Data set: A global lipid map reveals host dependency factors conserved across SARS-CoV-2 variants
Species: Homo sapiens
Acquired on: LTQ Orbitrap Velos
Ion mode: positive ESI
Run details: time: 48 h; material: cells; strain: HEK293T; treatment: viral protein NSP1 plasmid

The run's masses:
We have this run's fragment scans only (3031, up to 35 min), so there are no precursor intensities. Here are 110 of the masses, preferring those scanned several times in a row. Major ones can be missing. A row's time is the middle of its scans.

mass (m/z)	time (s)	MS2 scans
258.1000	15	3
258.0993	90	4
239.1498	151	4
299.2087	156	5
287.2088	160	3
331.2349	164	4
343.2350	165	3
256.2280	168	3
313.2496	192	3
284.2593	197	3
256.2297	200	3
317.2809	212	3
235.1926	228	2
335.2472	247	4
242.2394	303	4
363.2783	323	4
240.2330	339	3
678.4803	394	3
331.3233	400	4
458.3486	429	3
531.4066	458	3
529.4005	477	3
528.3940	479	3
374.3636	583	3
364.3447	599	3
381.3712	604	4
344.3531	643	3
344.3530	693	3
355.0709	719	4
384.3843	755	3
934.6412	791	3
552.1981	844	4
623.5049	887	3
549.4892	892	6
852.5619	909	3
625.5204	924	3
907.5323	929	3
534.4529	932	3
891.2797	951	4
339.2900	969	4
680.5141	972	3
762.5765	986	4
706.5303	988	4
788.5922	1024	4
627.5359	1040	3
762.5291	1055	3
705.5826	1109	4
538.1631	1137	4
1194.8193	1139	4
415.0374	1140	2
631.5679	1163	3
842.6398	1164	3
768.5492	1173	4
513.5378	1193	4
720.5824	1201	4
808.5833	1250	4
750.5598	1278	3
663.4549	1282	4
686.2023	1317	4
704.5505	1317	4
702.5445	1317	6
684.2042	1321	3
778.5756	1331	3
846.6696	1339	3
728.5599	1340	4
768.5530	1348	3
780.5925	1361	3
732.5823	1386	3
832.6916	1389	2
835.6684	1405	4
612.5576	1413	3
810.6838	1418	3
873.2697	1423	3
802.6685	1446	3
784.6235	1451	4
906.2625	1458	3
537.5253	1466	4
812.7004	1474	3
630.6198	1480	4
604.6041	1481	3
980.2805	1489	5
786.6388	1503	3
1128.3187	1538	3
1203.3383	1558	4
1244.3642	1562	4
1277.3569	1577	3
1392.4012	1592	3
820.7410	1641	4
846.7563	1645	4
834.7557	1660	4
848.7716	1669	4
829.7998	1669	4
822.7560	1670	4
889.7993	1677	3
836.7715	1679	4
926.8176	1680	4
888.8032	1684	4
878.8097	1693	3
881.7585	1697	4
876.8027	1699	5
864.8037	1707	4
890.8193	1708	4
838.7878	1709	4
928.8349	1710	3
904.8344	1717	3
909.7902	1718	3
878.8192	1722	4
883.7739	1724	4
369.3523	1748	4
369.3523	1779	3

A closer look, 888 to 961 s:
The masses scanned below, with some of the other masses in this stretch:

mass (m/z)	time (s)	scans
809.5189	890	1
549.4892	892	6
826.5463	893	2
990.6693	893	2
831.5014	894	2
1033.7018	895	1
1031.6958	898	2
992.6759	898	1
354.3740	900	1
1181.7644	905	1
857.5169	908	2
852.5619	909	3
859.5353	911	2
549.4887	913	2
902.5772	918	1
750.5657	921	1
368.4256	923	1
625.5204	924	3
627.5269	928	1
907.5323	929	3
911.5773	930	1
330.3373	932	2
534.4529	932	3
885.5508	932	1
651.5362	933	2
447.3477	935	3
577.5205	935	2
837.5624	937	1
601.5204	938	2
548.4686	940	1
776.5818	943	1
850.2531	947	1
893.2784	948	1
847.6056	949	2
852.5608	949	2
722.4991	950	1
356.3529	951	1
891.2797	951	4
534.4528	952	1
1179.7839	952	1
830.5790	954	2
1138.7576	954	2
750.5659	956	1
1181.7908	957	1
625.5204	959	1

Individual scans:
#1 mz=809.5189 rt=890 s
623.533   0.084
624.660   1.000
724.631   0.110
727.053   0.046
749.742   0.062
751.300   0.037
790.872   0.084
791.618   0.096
Tentative composition C41H78O13P+. Another ion of the same compound would help confirm this. Some main peaks are unassigned, so the spectrum may be mixed.

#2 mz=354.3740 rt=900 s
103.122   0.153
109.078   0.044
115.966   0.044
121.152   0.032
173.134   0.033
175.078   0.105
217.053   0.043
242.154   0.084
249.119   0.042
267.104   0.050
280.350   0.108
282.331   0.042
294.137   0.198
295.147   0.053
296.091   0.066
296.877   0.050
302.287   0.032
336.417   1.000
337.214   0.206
Tentative composition C23H48NO+. A better scan would help confirm this. Some main peaks are unassigned, so the spectrum may be mixed.

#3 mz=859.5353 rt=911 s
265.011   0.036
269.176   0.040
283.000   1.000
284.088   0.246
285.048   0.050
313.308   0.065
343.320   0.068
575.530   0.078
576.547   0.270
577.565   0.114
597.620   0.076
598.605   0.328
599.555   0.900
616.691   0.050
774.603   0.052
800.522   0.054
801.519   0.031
Tentative composition C45H80O13P+. A better scan would help confirm this. (p = 0.73).
Assigned peaks:
598.605 C42H78O+•

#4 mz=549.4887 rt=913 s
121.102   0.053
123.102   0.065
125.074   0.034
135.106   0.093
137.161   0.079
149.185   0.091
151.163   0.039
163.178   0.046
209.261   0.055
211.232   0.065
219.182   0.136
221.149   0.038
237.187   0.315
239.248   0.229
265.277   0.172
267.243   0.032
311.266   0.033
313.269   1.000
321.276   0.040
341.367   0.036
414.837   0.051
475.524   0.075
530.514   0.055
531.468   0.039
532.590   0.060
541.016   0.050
Tentative composition C35H65O4+. A better scan would help confirm this. Some main peaks are unassigned, so the spectrum may be mixed.

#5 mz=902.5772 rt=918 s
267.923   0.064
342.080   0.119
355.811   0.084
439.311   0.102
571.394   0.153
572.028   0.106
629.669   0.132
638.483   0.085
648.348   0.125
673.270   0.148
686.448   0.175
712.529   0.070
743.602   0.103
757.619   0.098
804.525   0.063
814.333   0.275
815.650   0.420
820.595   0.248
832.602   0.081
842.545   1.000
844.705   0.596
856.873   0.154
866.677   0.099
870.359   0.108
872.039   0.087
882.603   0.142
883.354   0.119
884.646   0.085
Tentative composition C47H85NO13P+. A better scan would help confirm this. Some main peaks are unassigned, so the spectrum may be mixed.

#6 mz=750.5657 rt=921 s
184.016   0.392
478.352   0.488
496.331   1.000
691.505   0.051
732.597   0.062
Tentative composition C40H81NO9P+. A better scan would help confirm this. Some main peaks are unassigned, so the spectrum may be mixed.

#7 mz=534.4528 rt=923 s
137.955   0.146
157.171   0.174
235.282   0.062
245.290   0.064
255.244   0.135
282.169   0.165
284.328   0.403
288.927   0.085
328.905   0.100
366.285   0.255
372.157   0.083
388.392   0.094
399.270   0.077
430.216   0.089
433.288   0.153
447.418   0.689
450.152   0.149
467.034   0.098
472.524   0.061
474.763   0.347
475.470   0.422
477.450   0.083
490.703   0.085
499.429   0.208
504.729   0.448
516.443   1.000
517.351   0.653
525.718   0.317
Tentative composition C33H60NO4+. Some main peaks are unassigned, so the spectrum may be mixed.

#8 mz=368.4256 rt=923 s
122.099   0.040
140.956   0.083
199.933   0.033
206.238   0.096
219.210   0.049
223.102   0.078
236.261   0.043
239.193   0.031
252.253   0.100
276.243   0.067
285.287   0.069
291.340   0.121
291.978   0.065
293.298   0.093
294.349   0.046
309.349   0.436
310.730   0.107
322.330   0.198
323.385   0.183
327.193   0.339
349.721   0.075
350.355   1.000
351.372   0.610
Tentative composition C25H54N+.

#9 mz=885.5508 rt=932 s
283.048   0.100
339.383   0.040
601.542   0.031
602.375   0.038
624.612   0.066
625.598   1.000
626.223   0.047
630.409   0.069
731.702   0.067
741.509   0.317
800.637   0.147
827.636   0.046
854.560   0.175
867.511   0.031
Tentative composition C47H82O13P+. A better scan would help confirm this. Some main peaks are unassigned, so the spectrum may be mixed.

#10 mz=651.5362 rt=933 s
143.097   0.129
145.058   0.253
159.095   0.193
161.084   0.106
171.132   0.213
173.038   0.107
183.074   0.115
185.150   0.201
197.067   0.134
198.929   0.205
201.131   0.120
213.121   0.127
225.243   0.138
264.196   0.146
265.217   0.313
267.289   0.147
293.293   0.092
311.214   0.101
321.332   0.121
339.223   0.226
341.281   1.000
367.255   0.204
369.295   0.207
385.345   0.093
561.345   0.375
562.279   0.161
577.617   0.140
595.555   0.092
Tentative composition C43H71O4+. Some main peaks are unassigned, so the spectrum may be mixed.

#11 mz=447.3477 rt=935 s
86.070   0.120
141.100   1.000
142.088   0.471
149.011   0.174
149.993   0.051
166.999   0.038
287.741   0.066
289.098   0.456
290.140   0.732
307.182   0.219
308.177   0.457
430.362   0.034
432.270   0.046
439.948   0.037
Tentative composition C28H47O4+. A better scan would help confirm this. Some main peaks are unassigned, so the spectrum may be mixed.

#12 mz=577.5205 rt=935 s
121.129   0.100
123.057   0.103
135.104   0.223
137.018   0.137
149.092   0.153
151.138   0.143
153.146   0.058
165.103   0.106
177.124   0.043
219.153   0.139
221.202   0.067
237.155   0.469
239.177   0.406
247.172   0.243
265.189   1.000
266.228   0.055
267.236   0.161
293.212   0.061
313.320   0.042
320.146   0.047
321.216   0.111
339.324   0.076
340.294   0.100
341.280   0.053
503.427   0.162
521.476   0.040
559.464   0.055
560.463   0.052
The ion is C37H69O4+. A better scan would help confirm this. Some main peaks are unassigned, so the spectrum may be mixed.

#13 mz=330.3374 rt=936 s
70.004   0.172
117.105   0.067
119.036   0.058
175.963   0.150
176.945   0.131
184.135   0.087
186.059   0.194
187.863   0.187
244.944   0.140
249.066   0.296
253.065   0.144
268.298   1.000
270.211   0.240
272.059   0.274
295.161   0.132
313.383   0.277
Tentative composition C20H44NO2+. Some main peaks are unassigned, so the spectrum may be mixed.

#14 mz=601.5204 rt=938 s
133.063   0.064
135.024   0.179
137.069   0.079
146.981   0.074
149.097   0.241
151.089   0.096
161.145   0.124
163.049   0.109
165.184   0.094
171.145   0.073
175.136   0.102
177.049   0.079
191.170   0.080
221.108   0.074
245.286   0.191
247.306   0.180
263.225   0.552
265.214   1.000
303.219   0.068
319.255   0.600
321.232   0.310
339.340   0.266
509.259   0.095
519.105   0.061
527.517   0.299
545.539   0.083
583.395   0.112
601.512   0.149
Tentative composition C39H69O4+. A better scan would help confirm this. Some main peaks are unassigned, so the spectrum may be mixed.

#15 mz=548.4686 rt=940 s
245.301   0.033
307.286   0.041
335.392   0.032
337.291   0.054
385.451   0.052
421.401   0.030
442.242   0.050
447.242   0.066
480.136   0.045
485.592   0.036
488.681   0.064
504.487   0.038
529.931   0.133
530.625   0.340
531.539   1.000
Tentative composition C34H62NO4+. A better scan would help confirm this. Some main peaks are unassigned, so the spectrum may be mixed.

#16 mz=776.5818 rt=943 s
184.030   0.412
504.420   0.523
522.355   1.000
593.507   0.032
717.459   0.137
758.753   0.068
Tentative composition C42H83NO9P+. (p = 0.51).
Assigned peaks:
522.355 C26H53NO7P+
504.420 C28H59NO4P+

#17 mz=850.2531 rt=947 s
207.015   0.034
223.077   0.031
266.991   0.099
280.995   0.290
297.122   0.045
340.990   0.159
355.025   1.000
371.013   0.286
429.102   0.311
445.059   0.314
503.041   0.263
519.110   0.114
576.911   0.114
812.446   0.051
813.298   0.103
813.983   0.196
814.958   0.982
Reads as siloxane background ion. A better scan would help confirm this. (p = 0.93)

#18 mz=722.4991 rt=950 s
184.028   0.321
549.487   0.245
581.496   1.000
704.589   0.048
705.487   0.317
Tentative composition C37H73NO10P+. A better scan would help confirm this. (p = 0.68).
Assigned peaks:
549.487 C35H65O4+ (loss of C2H8NO6P)
184.028 C8H9O3P+•

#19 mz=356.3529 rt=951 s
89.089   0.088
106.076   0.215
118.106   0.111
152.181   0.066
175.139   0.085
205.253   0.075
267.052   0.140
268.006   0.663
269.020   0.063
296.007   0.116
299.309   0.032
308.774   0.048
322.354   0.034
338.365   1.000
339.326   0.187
The ion is C22H46NO2+. Some main peaks are unassigned, so the spectrum may be mixed.

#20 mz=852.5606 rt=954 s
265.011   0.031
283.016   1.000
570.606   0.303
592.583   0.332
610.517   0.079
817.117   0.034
Tentative composition C43H83NO13P+. A better scan would help confirm this. (p = 0.76).
Assigned peaks:
610.517 C33H73NO6P+
592.583 C42H74N+
283.016 C15H8O4P+

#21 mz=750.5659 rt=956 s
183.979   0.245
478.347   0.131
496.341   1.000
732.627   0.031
Tentatively the lipid PC 32:0;O (C40H80NO9P, [M+H]+). A better scan would help confirm this. (p = 0.54).
Assigned peaks:
496.341 C24H51NO7P+

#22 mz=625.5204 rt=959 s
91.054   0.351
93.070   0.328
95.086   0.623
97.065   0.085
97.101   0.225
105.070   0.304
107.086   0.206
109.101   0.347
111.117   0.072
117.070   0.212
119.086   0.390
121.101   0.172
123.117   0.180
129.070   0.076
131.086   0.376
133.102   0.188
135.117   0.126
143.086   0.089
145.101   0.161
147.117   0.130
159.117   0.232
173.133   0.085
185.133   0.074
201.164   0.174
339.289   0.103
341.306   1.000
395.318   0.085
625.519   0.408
Tentative composition C41H69O4+.
Assigned peaks:
625.519 C41H69O4+ precursor
341.306 C21H41O3+
339.289 C21H39O3+
201.164 C15H21+
185.133 C14H17+
173.133 C13H17+
159.117 C12H15+
147.117 C11H15+
145.101 C11H13+
143.086 C11H11+
135.117 C10H15+
133.102 C10H13+
131.086 C10H11+
129.070 C10H9+
123.117 C9H15+
121.101 C9H13+
119.086 C9H11+
117.070 C9H9+
111.117 C8H15+
109.101 C8H13+
107.086 C8H11+
105.070 C8H9+
97.101 C7H13+
97.065 C6H9O+
95.086 C7H11+
93.070 C7H9+
91.054 C7H7+

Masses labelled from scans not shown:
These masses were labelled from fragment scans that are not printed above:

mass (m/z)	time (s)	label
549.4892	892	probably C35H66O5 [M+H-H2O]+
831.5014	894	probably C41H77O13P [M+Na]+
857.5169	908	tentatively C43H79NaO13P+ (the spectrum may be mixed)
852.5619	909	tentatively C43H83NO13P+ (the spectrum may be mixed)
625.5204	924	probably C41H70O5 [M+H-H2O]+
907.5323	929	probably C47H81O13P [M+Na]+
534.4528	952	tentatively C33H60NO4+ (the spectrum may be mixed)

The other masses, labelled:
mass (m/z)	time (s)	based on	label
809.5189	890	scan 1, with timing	probably [M+H]+ of the molecule that gives 831.5014 (C41H77O13P)
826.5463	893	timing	probably [M+NH4]+ of the molecule that gives 831.5014 (C41H77O13P)
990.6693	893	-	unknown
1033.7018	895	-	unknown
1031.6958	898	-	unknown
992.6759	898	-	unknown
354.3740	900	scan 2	tentatively C23H48NO+ (the spectrum may be mixed)
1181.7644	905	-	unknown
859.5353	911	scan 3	tentatively C45H80O13P+
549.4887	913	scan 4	tentatively C35H65O4+ (the spectrum may be mixed)
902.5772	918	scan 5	tentatively C47H85NO13P+ (the spectrum may be mixed)
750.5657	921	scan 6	tentatively C40H81NO9P+ (the spectrum may be mixed)
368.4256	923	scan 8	tentatively C25H54N+
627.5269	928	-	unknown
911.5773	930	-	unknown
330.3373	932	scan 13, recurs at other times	tentatively C20H44NO2+ (the spectrum may be mixed) (perhaps background, or a peak's tail)
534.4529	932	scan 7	tentatively C33H60NO4+ (the spectrum may be mixed)
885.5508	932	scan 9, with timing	probably [M+H]+ of the molecule that gives 907.5323 (C47H81O13P)
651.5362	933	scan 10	tentatively C43H71O4+ (the spectrum may be mixed)
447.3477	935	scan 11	tentatively C28H47O4+ (the spectrum may be mixed)
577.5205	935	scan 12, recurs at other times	probably C37H69O4+ (the spectrum may be mixed) (perhaps background, or a peak's tail)
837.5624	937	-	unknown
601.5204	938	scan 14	tentatively C39H69O4+ (the spectrum may be mixed)
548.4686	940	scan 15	tentatively C34H62NO4+ (the spectrum may be mixed)
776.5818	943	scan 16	tentatively C42H83NO9P+
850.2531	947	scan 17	probably a siloxane background ion
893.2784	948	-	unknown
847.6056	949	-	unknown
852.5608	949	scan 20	tentatively C43H83NO13P+
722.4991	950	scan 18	tentatively C37H73NO10P+
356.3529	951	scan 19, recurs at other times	probably C22H46NO2+ (the spectrum may be mixed) (perhaps background, or a peak's tail)
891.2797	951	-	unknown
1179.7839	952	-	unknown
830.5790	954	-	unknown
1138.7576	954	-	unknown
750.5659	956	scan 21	tentatively PC 32:0;O, C40H80NO9P [M+H]+
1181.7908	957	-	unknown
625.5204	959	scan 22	tentatively C41H69O4+

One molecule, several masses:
- At 894 s, 3 masses probably come from one molecule, C41H77O13P: 831.5014 [M+Na]+, 809.5189 [M+H]+ and 826.5463 [M+NH4]+.
- At 929 s, 2 masses probably come from one molecule, C47H81O13P: 907.5323 [M+Na]+ and 885.5508 [M+H]+.